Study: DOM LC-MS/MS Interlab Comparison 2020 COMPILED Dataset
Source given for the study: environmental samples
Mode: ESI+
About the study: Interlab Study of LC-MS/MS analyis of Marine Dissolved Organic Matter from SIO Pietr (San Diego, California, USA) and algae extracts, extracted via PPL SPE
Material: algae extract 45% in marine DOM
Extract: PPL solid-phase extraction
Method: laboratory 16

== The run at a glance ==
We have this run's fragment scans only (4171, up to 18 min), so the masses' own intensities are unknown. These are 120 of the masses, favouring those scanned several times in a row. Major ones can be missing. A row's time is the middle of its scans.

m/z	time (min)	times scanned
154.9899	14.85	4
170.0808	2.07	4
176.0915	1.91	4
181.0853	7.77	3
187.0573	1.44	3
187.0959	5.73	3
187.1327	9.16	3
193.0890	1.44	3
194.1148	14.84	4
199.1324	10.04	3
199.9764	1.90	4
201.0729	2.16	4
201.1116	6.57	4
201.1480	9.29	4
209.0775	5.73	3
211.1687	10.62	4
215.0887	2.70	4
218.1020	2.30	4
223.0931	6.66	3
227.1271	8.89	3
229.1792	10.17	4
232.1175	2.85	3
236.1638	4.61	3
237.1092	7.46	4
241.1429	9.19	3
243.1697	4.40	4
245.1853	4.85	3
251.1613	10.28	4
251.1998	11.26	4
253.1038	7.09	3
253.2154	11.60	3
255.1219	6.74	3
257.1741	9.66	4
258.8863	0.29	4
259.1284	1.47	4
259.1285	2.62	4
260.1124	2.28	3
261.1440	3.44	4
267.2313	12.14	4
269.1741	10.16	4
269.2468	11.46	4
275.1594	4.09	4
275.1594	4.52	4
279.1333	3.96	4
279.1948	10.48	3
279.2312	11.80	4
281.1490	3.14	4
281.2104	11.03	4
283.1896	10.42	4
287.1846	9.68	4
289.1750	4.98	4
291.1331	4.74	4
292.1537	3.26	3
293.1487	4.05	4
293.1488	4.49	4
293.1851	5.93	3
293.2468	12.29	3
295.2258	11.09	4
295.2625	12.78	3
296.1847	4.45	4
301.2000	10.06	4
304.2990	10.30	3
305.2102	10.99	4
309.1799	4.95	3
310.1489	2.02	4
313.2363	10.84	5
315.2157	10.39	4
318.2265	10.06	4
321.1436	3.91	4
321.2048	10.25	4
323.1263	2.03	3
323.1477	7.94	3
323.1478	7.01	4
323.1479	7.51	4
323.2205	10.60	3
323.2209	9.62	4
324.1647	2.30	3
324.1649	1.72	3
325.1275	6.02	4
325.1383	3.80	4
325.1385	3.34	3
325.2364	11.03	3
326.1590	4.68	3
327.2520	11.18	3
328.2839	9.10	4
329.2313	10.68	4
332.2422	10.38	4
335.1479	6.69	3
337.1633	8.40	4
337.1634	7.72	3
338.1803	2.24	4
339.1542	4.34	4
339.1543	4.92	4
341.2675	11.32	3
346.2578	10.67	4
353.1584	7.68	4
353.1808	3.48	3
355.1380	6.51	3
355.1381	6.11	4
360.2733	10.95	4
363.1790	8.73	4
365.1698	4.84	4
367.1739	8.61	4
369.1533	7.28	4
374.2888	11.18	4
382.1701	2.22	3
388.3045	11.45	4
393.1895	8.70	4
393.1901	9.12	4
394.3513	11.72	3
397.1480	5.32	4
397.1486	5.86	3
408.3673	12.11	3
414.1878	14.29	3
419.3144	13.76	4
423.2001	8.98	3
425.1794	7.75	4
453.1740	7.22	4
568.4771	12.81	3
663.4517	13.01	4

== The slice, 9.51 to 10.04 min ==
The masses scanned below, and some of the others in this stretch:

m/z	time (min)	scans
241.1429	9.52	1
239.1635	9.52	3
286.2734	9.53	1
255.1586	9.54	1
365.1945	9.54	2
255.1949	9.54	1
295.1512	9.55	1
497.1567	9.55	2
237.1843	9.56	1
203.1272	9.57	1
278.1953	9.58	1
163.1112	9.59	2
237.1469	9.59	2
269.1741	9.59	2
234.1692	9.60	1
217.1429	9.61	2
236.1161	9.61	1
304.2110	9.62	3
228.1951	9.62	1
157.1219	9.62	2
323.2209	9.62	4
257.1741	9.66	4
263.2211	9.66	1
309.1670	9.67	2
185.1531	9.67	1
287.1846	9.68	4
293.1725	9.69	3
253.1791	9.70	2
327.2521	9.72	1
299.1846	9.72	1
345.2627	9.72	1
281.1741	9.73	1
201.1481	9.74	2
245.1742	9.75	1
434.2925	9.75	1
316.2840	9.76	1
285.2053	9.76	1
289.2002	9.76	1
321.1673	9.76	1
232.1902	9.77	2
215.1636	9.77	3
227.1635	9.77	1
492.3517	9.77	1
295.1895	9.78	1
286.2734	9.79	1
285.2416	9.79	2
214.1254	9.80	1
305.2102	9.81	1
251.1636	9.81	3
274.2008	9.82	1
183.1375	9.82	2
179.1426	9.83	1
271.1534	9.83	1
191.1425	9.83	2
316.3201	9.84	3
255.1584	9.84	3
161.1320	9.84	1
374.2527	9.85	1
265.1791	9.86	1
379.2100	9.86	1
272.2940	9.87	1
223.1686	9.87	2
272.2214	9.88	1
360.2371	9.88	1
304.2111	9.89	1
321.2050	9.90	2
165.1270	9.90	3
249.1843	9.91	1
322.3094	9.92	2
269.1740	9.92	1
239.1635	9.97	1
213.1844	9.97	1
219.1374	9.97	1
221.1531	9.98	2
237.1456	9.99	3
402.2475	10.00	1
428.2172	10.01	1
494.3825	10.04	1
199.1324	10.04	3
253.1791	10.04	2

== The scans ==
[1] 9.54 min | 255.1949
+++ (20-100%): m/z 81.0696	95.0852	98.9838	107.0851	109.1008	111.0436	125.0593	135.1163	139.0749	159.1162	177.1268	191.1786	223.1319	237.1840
Likely formula C15H26O3 ([M+H]+, ion C15H27O3+). Confidence 0.78.
Fragment ions: 81.0696: C6H9+ | 95.0852: C7H11+ | 107.0851: C8H11+ | 109.1008: C8H13+ | 111.0436: C6H7O2+ | 125.0593: C7H9O2+ | 135.1163: C10H15+ | 139.0749: C8H11O2+ | 159.1162: C12H15+ | 177.1268: C12H17O+ | 191.1786: C14H23+ (CH2O2 + H2O lost) | 237.1840: C15H25O2+ (H2O lost)

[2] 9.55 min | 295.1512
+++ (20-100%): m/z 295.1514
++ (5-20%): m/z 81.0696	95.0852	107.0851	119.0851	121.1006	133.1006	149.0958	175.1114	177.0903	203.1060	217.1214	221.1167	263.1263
Likely formula C14H24O5 ([M+Na]+, ion C14H24NaO5+). This ion alone may not settle the call. Confidence 0.83.
Fragment ions: 81.0696: C6H9+ | 95.0852: C7H11+ | 107.0851: C8H11+ | 119.0851: C9H11+ | 121.1006: C9H13+ | 133.1006: C10H13+ | 149.0958: C10H13O+ | 175.1114: C12H15O+ | 177.0903: C11H13O2+ | 203.1060: C13H15O2+ | 217.1214: C14H17O2+ | 221.1167: C13H17O3+ | 295.1514: precursor

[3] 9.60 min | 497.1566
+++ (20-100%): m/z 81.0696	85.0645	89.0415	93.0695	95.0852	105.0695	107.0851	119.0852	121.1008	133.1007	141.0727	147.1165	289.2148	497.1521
Small ions: 147.1165 C11H15+, 133.1007 C10H13+, 121.1008 C9H13+, 119.0852 C9H11+, 107.0851 C8H11+, 105.0695 C8H9+, 95.0852 C7H11+, 93.0695 C7H9+, 85.0645 C5H9O+, 81.0696 C6H9+. Ranked ion formulas (unconfirmed): C22H29N2O9S+ 0.09. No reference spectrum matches.

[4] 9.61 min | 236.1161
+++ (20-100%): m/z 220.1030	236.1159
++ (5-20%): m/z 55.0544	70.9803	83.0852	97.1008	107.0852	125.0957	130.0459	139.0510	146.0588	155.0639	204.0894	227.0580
Mass differences fit CH4O to 204.0894. Small ions: 125.0957 C8H13O+, 107.0852 C8H11+, 97.1008 C7H13+, 83.0852 C6H11+, 55.0544 C4H7+. No formula scored well. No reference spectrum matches.

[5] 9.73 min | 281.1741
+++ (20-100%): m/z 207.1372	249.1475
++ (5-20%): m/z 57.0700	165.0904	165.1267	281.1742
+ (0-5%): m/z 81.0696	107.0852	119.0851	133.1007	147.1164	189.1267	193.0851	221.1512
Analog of Methyl jasmonate (CCC=CCC1C(=O)CCC1CC(=O)OC); mass difference +56.0262, +C3H4O. So [M+H]+ of C16H24O4. The scaffold is a hypothesis.
Fragment ions: 57.0700: C4H9+ | 81.0696: C6H9+ | 107.0852: C8H11+ | 119.0851: C9H11+ | 133.1007: C10H13+ | 147.1164: C11H15+ | 165.0904: C10H13O2+ | 165.1267: C11H17O+ | 189.1267: C13H17O+ (C3H8O3 lost) | 193.0851: C11H13O3+ (C5H12O lost) | 207.1372: C13H19O2+ (C3H6O2 lost) | 249.1475: C15H21O3+ (CH4O lost) | 281.1742: precursor

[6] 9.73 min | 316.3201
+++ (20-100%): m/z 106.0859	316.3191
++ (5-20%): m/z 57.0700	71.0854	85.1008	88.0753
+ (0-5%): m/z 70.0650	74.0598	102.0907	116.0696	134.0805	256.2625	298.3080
Ion formula C19H42NO2+; adduct and structure open. Confidence 1.00.
Fragment ions: 57.0700: C4H9+ | 71.0854: C5H11+ | 85.1008: C6H13+ | 256.2625: C16H34NO+ (C3H8O lost) | 316.3191: precursor

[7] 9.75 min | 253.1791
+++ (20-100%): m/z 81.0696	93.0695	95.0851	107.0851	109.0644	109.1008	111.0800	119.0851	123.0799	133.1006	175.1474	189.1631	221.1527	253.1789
Ion formula C15H25O3+; adduct and structure open. Confidence 1.00.
Fragment ions: 81.0696: C6H9+ | 93.0695: C7H9+ | 95.0851: C7H11+ | 107.0851: C8H11+ | 109.0644: C7H9O+ | 109.1008: C8H13+ | 111.0800: C7H11O+ | 119.0851: C9H11+ | 123.0799: C8H11O+ | 133.1006: C10H13+ | 175.1474: C13H19+ (C2H6O3 lost) | 189.1631: C14H21+ (CH2O2 + H2O lost) | 221.1527: C14H21O2+ (CH4O lost) | 253.1789: precursor

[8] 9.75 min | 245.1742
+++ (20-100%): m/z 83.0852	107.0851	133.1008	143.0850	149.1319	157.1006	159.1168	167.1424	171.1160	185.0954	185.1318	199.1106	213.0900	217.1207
Ion formula C13H25O4+; adduct and structure open. Confidence 0.99.
Fragment ions: 83.0852: C6H11+ | 107.0851: C8H11+ | 133.1008: C10H13+ | 143.0850: C11H11+ | 149.1319: C11H17+ | 157.1006: C12H13+ | 159.1168: C12H15+ | 167.1424: C11H19O+ (C2H6O3 lost)

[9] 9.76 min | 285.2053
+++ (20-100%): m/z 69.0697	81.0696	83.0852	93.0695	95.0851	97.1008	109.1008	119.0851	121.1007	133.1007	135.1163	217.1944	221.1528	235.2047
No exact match. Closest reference: Nephrosteranic acid, CCCCCCCCCCCC1OC(=O)C(C)C1C(=O)O ([M+H]+ 299.2217), shifted by -14.0157 (-CH2). Ion C16H29O4+, neutral C16H28O4. The formula is firmer than the structure.
Fragment ions: 69.0697: C5H9+ | 81.0696: C6H9+ | 83.0852: C6H11+ | 93.0695: C7H9+ | 95.0851: C7H11+ | 97.1008: C7H13+ | 109.1008: C8H13+ | 119.0851: C9H11+ | 121.1007: C9H13+ | 133.1007: C10H13+ | 135.1163: C10H15+

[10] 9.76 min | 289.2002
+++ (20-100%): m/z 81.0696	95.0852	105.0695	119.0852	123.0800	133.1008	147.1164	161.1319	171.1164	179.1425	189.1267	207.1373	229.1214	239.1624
Likely formula C15H28O5 ([M+H]+, ion C15H29O5+). Confidence 0.97.
Fragment ions: 81.0696: C6H9+ | 95.0852: C7H11+ | 105.0695: C8H9+ | 119.0852: C9H11+ | 123.0800: C8H11O+ | 133.1008: C10H13+ | 147.1164: C11H15+ | 161.1319: C12H17+ | 171.1164: C13H15+ | 179.1425: C12H19O+ | 189.1267: C13H17O+ | 207.1373: C13H19O2+ | 239.1624: C14H23O3+

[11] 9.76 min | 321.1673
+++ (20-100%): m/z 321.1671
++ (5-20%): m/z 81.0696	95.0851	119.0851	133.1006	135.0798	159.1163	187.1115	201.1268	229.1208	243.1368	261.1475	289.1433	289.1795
Ion formula C18H25O5+; adduct and structure open. Confidence 1.00.
Fragment ions: 81.0696: C6H9+ | 95.0851: C7H11+ | 119.0851: C9H11+ | 133.1006: C10H13+ | 135.0798: C9H11O+ | 159.1163: C12H15+ | 187.1115: C13H15O+ | 201.1268: C14H17O+ | 229.1208: C15H17O2+ (C3H8O3 lost) | 243.1368: C16H19O2+ (C2H6O3 lost) | 261.1475: C16H21O3+ (C2H4O2 lost) | 289.1433: C17H21O4+ (CH4O lost) | 321.1671: precursor

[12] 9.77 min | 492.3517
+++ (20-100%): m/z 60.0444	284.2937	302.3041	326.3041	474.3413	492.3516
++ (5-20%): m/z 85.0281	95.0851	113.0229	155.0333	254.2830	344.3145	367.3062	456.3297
Likely formula C25H49NO8 ([M+H]+, ion C25H50NO8+). Confidence 0.84.
Fragment ions: 60.0444: C2H6NO+ | 85.0281: C4H5O2+ | 95.0851: C7H11+ | 113.0229: C5H5O3+ | 155.0333: C7H7O4+ | 254.2830: C17H36N+ | 284.2937: C18H38NO+ | 302.3041: C18H40NO2+ | 326.3041: C20H40NO2+ | 344.3145: C20H42NO3+ | 456.3297: C25H46NO6+ (2 H2O lost) | 474.3413: C25H48NO7+ (H2O lost) | 492.3516: precursor

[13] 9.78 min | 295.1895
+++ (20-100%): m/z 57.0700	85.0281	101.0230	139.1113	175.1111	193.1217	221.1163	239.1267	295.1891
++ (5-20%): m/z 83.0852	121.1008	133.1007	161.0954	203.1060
Likely formula C17H26O4 ([M+H]+, ion C17H27O4+). Confidence 0.88.
Fragment ions: 57.0700: C4H9+ | 83.0852: C6H11+ | 85.0281: C4H5O2+ | 101.0230: C4H5O3+ | 121.1008: C9H13+ | 133.1007: C10H13+ | 139.1113: C9H15O+ | 161.0954: C11H13O+ | 175.1111: C12H15O+ | 193.1217: C12H17O2+ | 221.1163: C13H17O3+ (C4H10O lost) | 239.1267: C13H19O4+ (C4H8 lost) | 295.1891: precursor

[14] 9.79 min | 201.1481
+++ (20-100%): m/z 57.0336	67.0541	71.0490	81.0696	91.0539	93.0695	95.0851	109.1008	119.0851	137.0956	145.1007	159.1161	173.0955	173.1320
Ion formula C11H21O3+; adduct and structure open. Possibly formed in the source. Confidence 1.00.
Fragment ions: 57.0336: C3H5O+ | 67.0541: C5H7+ | 71.0490: C4H7O+ | 81.0696: C6H9+ | 91.0539: C7H7+ | 93.0695: C7H9+ | 95.0851: C7H11+ | 109.1008: C8H13+ (C3H8O3 lost) | 119.0851: C9H11+ | 137.0956: C9H13O+

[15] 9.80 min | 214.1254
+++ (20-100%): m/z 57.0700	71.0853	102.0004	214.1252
[M+H]+ of C11H19NOS, probably Octhilinone, CCCCCCCCn1sccc1=O. Confidence 0.73.
Ranked candidates for C11H19NOS [M+H]+: Octhilinone, CCCCCCCCn1sccc1=O, p=0.73 | something else, p=0.27
Fragment ions: 57.0700: C4H9+ from *CCCC | 71.0853: C5H11+ from *CCCCC | 102.0004: C3H4NOS+ | 214.1252: precursor

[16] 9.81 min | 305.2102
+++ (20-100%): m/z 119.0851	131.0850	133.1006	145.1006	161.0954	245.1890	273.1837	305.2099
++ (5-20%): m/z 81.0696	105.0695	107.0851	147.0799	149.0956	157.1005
Ion formula C19H29O3+; adduct and structure open. Confidence 1.00.
Fragment ions: 81.0696: C6H9+ | 105.0695: C8H9+ | 107.0851: C8H11+ | 119.0851: C9H11+ | 131.0850: C10H11+ | 133.1006: C10H13+ | 145.1006: C11H13+ | 147.0799: C10H11O+ | 149.0956: C10H13O+ | 157.1005: C12H13+ | 161.0954: C11H13O+ | 245.1890: C17H25O+ (C2H4O2 lost) | 273.1837: C18H25O2+ (CH4O lost) | 305.2099: precursor

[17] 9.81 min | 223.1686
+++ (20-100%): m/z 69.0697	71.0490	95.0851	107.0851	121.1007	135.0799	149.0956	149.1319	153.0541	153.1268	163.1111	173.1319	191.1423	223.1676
Ion formula C14H23O2+; adduct and structure open. Confidence 0.99.
Fragment ions: 69.0697: C5H9+ | 71.0490: C4H7O+ | 95.0851: C7H11+ | 107.0851: C8H11+ | 121.1007: C9H13+ | 135.0799: C9H11O+ (C5H12O lost) | 149.0956: C10H13O+ (C4H10O lost) | 149.1319: C11H17+ (C3H6O2 lost) | 153.1268: C10H17O+ (C4H6O lost) | 163.1111: C11H15O+ (C3H8O lost) | 173.1319: C13H17+ | 191.1423: C13H19O+ (CH4O lost) | 223.1676: precursor

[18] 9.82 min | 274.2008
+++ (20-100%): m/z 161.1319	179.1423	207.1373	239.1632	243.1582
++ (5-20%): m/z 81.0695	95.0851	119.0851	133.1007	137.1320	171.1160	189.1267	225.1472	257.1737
Ion formula C14H28NO4+; adduct and structure open. Confidence 1.00.
Fragment ions: 81.0695: C6H9+ | 95.0851: C7H11+ | 119.0851: C9H11+ | 133.1007: C10H13+ | 137.1320: C10H17+ | 161.1319: C12H17+ | 171.1160: C13H15+ | 179.1423: C12H19O+ | 189.1267: C13H17O+ | 207.1373: C13H19O2+ | 225.1472: C13H21O3+ | 239.1632: C14H23O3+ (H2O + NH3 lost) | 243.1582: C13H23O4+ (CH5N lost) | 257.1737: C14H25O4+ (NH3 lost)

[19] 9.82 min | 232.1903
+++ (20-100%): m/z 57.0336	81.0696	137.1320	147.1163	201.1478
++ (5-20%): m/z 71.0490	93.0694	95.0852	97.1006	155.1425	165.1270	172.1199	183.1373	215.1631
Ion formula C12H26NO3+; adduct and structure open. Confidence 1.00. Class: Fatty Acyls.
Fragment ions: 57.0336: C3H5O+ | 71.0490: C4H7O+ | 81.0696: C6H9+ | 93.0694: C7H9+ | 95.0852: C7H11+ | 97.1006: C7H13+ | 137.1320: C10H17+ | 147.1163: C11H15+ | 155.1425: C10H19O+ (C2H7NO2 lost) | 165.1270: C11H17O+ | 183.1373: C11H19O2+ | 201.1478: C11H21O3+ (CH5N lost) | 215.1631: C12H23O3+ (NH3 lost)

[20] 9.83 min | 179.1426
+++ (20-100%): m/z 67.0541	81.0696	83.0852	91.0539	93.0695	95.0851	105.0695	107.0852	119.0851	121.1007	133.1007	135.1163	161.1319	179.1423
Ion formula C12H19O+; adduct and structure open. Confidence 1.00.
Fragment ions: 67.0541: C5H7+ | 81.0696: C6H9+ (C6H10O lost) | 83.0852: C6H11+ (C6H8O lost) | 91.0539: C7H7+ (C5H12O lost) | 93.0695: C7H9+ (C5H10O lost) | 95.0851: C7H11+ (C5H8O lost) | 105.0695: C8H9+ (C4H10O lost) | 107.0852: C8H11+ (C4H8O lost) | 119.0851: C9H11+ (C3H8O lost) | 121.1007: C9H13+ (C3H6O lost) | 133.1007: C10H13+ (C2H6O lost) | 135.1163: C10H15+ (C2H4O lost) | 161.1319: C12H17+ (H2O lost) | 179.1423: precursor

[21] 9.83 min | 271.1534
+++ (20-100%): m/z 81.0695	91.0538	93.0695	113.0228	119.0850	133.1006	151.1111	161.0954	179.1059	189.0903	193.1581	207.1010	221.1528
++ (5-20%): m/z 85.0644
Likely formula C14H22O5 ([M+H]+, ion C14H23O5+). Confidence 0.94.
Ranked candidates for C14H22O5 [M+H]+: dimethyl 4-oxododec-2-enedioate, COC(=O)C=CC(=O)CCCCCCCC(=O)OC, p=0.27 | something else, p=0.73
Fragment ions: 81.0695: C6H9+ | 85.0644: C5H9O+ | 91.0538: C7H7+ | 93.0695: C7H9+ | 113.0228: C5H5O3+ | 119.0850: C9H11+ | 133.1006: C10H13+ | 151.1111: C10H15O+ | 161.0954: C11H13O+ | 179.1059: C11H15O2+ (C3H8O3 lost) | 189.0903: C12H13O2+ | 193.1581: C13H21O+ (CH2O4 lost) | 207.1010: C12H15O3+

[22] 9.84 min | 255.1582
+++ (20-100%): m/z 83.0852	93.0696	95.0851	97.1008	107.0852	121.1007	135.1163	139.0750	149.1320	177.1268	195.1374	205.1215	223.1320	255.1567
Ion formula C14H23O4+; adduct and structure open. Possibly formed in the source. Confidence 1.00.
Fragment ions: 83.0852: C6H11+ | 93.0696: C7H9+ | 95.0851: C7H11+ | 97.1008: C7H13+ | 107.0852: C8H11+ | 121.1007: C9H13+ | 135.1163: C10H15+ | 139.0750: C8H11O2+ | 149.1320: C11H17+ | 177.1268: C12H17O+ (C2H6O3 lost) | 195.1374: C12H19O2+ (C2H4O2 lost) | 205.1215: C13H17O2+ | 223.1320: C13H19O3+ (CH4O lost) | 255.1567: precursor

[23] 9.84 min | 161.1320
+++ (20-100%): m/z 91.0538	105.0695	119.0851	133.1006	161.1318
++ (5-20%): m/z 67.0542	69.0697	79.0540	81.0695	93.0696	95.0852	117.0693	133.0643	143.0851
Ion formula C12H17+; adduct and structure open. Confidence 0.99.
Fragment ions: 67.0542: C5H7+ (C7H10 lost) | 69.0697: C5H9+ (C7H8 lost) | 79.0540: C6H7+ (C6H10 lost) | 81.0695: C6H9+ (C6H8 lost) | 91.0538: C7H7+ (C5H10 lost) | 93.0696: C7H9+ (C5H8 lost) | 95.0852: C7H11+ (C5H6 lost) | 105.0695: C8H9+ (C4H8 lost) | 117.0693: C9H9+ (C3H8 lost) | 119.0851: C9H11+ (C3H6 lost) | 133.1006: C10H13+ (C2H4 lost) | 161.1318: precursor

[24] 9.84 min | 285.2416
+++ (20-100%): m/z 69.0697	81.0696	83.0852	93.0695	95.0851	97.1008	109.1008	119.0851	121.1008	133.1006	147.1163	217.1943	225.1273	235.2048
Level 3: related to the [M+H]+ ion of Methyl 12-hydroxyoctadecanoate, CCCCCCC(O)CCCCCCCCCCC(=O)OC, with -C2H6 (-30.0470 Da). So [M+H]+ of C17H32O3. The scaffold is a hypothesis.
Fragment ions: 69.0697: C5H9+ | 81.0696: C6H9+ | 83.0852: C6H11+ | 93.0695: C7H9+ | 95.0851: C7H11+ | 97.1008: C7H13+ | 109.1008: C8H13+ | 119.0851: C9H11+ | 121.1008: C9H13+ | 133.1006: C10H13+ | 147.1163: C11H15+ | 217.1943: C16H25+ | 235.2048: C16H27O+

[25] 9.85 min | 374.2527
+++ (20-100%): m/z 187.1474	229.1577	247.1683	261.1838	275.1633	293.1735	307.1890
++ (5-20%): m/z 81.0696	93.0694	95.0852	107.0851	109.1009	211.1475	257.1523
Ion formula C19H36NO6+; adduct and structure open. Confidence 1.00.
Fragment ions: 81.0696: C6H9+ | 93.0694: C7H9+ | 95.0852: C7H11+ | 107.0851: C8H11+ | 109.1009: C8H13+ | 187.1474: C14H19+ | 211.1475: C16H19+ | 229.1577: C16H21O+ | 247.1683: C16H23O2+ | 257.1523: C17H21O2+ | 261.1838: C17H25O2+ | 275.1633: C17H23O3+ | 293.1735: C17H25O4+ | 307.1890: C18H27O4+

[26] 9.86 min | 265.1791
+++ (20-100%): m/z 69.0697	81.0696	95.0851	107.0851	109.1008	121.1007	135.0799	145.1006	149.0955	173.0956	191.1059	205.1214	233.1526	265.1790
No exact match. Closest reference: Walleminone, C=C1CC(O)C(O)C(C)C(=O)CC2C1CC2(C)C ([M+H-H2O]+ 235.1693), shifted by +30.0106 (+CH2O). That gives C16H25O3+. The link is tentative.
Fragment ions: 69.0697: C5H9+ | 81.0696: C6H9+ | 95.0851: C7H11+ | 107.0851: C8H11+ | 109.1008: C8H13+ | 121.1007: C9H13+ | 135.0799: C9H11O+ | 145.1006: C11H13+ | 149.0955: C10H13O+ | 191.1059: C12H15O2+ (C4H10O lost) | 205.1214: C13H17O2+ (C3H8O lost) | 265.1790: precursor

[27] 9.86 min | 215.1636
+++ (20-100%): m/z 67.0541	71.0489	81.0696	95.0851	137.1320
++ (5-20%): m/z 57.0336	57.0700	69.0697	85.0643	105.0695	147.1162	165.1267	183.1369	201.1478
Likely formula C12H22O3 ([M+H]+, ion C12H23O3+). Confidence 0.95.
Fragment ions: 57.0336: C3H5O+ | 57.0700: C4H9+ | 67.0541: C5H7+ | 69.0697: C5H9+ | 71.0489: C4H7O+ | 81.0696: C6H9+ | 85.0643: C5H9O+ | 95.0851: C7H11+ | 105.0695: C8H9+ | 137.1320: C10H17+ (C2H6O3 lost) | 147.1162: C11H15+ | 165.1267: C11H17O+ | 183.1369: C11H19O2+ (CH4O lost) | 201.1478: C11H21O3+ (CH2 lost)

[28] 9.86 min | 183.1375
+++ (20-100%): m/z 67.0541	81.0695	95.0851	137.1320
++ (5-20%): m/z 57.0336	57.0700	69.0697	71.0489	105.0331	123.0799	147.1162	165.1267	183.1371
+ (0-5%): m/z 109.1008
Likely formula C11H18O2 ([M+H]+, ion C11H19O2+). Confidence 0.84.
Fragment ions: 57.0336: C3H5O+ | 57.0700: C4H9+ | 67.0541: C5H7+ | 69.0697: C5H9+ | 71.0489: C4H7O+ | 81.0695: C6H9+ | 95.0851: C7H11+ (C4H8O2 lost) | 109.1008: C8H13+ (C3H6O2 lost) | 123.0799: C8H11O+ (C3H8O lost) | 137.1320: C10H17+ (CH2O2 lost) | 147.1162: C11H15+ (2 H2O lost) | 165.1267: C11H17O+ (H2O lost) | 183.1371: precursor

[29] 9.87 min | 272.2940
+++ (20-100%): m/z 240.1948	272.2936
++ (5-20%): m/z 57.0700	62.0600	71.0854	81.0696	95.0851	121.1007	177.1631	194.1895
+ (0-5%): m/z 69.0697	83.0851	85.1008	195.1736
Ion formula C17H38NO+; adduct and structure open. A better scan would help confirm this.

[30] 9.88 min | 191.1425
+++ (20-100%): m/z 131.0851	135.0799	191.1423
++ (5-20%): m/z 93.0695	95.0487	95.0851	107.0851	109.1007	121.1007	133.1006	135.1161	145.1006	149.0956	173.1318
Ion formula C13H19O+; adduct and structure open. Confidence 1.00.
Fragment ions: 93.0695: C7H9+ (C6H10O lost) | 95.0487: C6H7O+ (C7H12 lost) | 95.0851: C7H11+ (C6H8O lost) | 107.0851: C8H11+ (C5H8O lost) | 109.1007: C8H13+ (C5H6O lost) | 121.1007: C9H13+ (C4H6O lost) | 131.0851: C10H11+ (C3H8O lost) | 133.1006: C10H13+ (C3H6O lost) | 135.0799: C9H11O+ (C4H8 lost) | 135.1161: C10H15+ (C3H4O lost) | 145.1006: C11H13+ (C2H6O lost) | 149.0956: C10H13O+ (C3H6 lost) | 173.1318: C13H17+ (H2O lost) | 191.1423: precursor

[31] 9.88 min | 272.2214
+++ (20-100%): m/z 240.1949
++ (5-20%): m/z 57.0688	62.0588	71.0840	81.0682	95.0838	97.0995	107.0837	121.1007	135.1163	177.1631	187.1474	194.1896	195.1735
Ion formula C15H30NO3+; adduct and structure open. This ion alone may not settle the call. Confidence 0.95.
Fragment ions: 57.0688: C4H9+ | 121.1007: C9H13+ | 135.1163: C10H15+ | 177.1631: C13H21+ | 187.1474: C14H19+ | 194.1896: C13H24N+ (C2H6O3 lost) | 195.1735: C13H23O+ (C2H7NO2 lost) | 240.1949: C14H26NO2+ (CH4O lost)

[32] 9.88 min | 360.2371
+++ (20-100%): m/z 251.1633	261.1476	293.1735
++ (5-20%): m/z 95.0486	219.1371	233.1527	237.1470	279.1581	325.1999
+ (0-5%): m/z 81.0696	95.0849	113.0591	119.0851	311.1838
Likely formula C18H30O6 ([M+NH4]+, ion C18H34NO6+). Confidence 0.99.
Fragment ions: 95.0486: C6H7O+ | 233.1527: C15H21O2+ | 251.1633: C15H23O3+ | 261.1476: C16H21O3+ | 279.1581: C16H23O4+ | 293.1735: C17H25O4+ | 311.1838: C17H27O5+ | 325.1999: C18H29O5+ (H2O + NH3 lost)

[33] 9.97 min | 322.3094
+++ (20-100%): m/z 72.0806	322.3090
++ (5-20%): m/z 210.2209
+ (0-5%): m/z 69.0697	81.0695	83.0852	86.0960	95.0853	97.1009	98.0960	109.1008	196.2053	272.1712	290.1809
Ion formula C21H40NO+; adduct and structure open. Confidence 0.98.
Fragment ions: 72.0806: C4H10N+ | 98.0960: C6H12N+ | 210.2209: C14H28N+ | 322.3090: precursor

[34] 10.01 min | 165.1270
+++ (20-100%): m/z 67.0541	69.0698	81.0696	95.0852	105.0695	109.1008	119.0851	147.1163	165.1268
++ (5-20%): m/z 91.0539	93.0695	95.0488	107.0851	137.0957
Ion formula C11H17O+; adduct and structure open. Confidence 1.00.
Fragment ions: 67.0541: C5H7+ (C6H10O lost) | 69.0698: C5H9+ (C6H8O lost) | 81.0696: C6H9+ (C5H8O lost) | 91.0539: C7H7+ (C4H10O lost) | 93.0695: C7H9+ (C4H8O lost) | 95.0488: C6H7O+ (C5H10 lost) | 95.0852: C7H11+ (C4H6O lost) | 105.0695: C8H9+ (C3H8O lost) | 107.0851: C8H11+ (C3H6O lost) | 109.1008: C8H13+ (C3H4O lost) | 119.0851: C9H11+ (C2H6O lost) | 137.0957: C9H13O+ (C2H4 lost) | 147.1163: C11H15+ (H2O lost) | 165.1268: precursor

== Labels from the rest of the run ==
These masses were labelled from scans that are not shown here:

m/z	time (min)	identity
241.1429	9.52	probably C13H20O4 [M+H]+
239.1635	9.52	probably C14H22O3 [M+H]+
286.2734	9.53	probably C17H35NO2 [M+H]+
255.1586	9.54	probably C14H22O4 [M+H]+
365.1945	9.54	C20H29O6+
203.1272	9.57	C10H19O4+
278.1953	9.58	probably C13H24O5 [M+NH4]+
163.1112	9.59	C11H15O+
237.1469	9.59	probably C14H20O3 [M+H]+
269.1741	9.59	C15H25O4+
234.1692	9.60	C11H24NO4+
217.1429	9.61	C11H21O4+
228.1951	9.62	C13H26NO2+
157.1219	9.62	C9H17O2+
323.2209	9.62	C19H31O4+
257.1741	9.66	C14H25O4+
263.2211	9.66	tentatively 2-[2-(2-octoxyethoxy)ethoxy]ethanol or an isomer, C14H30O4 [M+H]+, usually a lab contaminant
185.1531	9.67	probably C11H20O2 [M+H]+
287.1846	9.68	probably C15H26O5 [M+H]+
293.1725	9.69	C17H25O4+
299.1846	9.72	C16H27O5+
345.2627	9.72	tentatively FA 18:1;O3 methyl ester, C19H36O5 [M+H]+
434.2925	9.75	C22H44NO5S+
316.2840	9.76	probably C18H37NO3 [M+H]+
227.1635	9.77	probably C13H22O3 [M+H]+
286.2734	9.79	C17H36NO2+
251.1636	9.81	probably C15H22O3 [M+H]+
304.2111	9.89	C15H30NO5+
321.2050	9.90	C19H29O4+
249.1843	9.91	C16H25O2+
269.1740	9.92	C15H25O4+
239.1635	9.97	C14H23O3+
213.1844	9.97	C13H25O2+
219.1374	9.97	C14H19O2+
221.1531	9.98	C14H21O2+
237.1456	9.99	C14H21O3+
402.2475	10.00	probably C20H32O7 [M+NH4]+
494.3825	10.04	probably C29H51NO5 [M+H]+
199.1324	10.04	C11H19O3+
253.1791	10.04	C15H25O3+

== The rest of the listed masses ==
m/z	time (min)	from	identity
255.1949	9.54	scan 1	probably C15H26O3 [M+H]+
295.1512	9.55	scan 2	probably C14H24O5 [M+Na]+
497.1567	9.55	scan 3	no label
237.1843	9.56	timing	probably [M+H-H2O]+ of the molecule that gives 255.1949 (C15H26O3)
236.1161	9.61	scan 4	no label
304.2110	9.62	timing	probably [M+NH4]+ of the molecule that gives 287.1846 (C15H26O5)
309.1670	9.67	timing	probably [M+Na]+ of the molecule that gives 287.1846 (C15H26O5)
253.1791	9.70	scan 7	C15H25O3+
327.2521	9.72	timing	probably [M+H-H2O]+ of the molecule that gives 345.2627 (tentatively FA 18:1;O3 methyl ester)
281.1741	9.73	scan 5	probably C16H24O4 [M+H]+
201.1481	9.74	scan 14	C11H21O3+
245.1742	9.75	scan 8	C13H25O4+
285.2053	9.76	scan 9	probably C16H28O4 [M+H]+
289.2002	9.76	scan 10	probably C15H28O5 [M+H]+
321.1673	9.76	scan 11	C18H25O5+
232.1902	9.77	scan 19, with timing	probably [M+NH4]+ of the molecule that gives 215.1636 (C12H22O3)
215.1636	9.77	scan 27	probably C12H22O3 [M+H]+
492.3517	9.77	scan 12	probably C25H49NO8 [M+H]+
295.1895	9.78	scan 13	probably C17H26O4 [M+H]+
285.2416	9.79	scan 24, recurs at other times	probably C17H32O3 [M+H]+ (perhaps background, or a peak's tail)
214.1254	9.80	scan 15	likely Octhilinone, C11H19NOS [M+H]+, usually a lab contaminant
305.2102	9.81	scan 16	C19H29O3+
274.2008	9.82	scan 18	C14H28NO4+
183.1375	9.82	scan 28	probably C11H18O2 [M+H]+
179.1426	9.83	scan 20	C12H19O+, in a PEG-type series, so probably a contaminant
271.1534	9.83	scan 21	probably C14H22O5 [M+H]+
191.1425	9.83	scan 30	C13H19O+
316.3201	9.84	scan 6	C19H42NO2+
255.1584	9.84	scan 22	C14H23O4+
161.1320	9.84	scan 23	C12H17+
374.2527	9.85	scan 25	C19H36NO6+
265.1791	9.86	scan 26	C16H25O3+
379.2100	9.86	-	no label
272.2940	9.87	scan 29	probably C17H38NO+
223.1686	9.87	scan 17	C14H23O2+, in a PEG-type series, so probably a contaminant
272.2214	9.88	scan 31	probably C15H30NO3+
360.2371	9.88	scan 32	probably C18H30O6 [M+NH4]+
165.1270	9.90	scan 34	C11H17O+
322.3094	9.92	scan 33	C21H40NO+
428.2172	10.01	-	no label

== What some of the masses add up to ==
- At 9.54 min, 2 masses probably come from one molecule, C15H26O3: 255.1949 [M+H]+ and 237.1843 [M+H-H2O]+.
- At 9.68 min, 3 masses probably come from one molecule, C15H26O5: 287.1846 [M+H]+, 309.1670 [M+Na]+ and 304.2110 [M+NH4]+.
- At 9.72 min, 2 masses probably come from one molecule, tentatively FA 18:1;O3 methyl ester (C19H36O5): 345.2627 [M+H]+ and 327.2521 [M+H-H2O]+.
- At 9.77 min, 2 masses probably come from one molecule, C12H22O3: 215.1636 [M+H]+ and 232.1902 [M+NH4]+.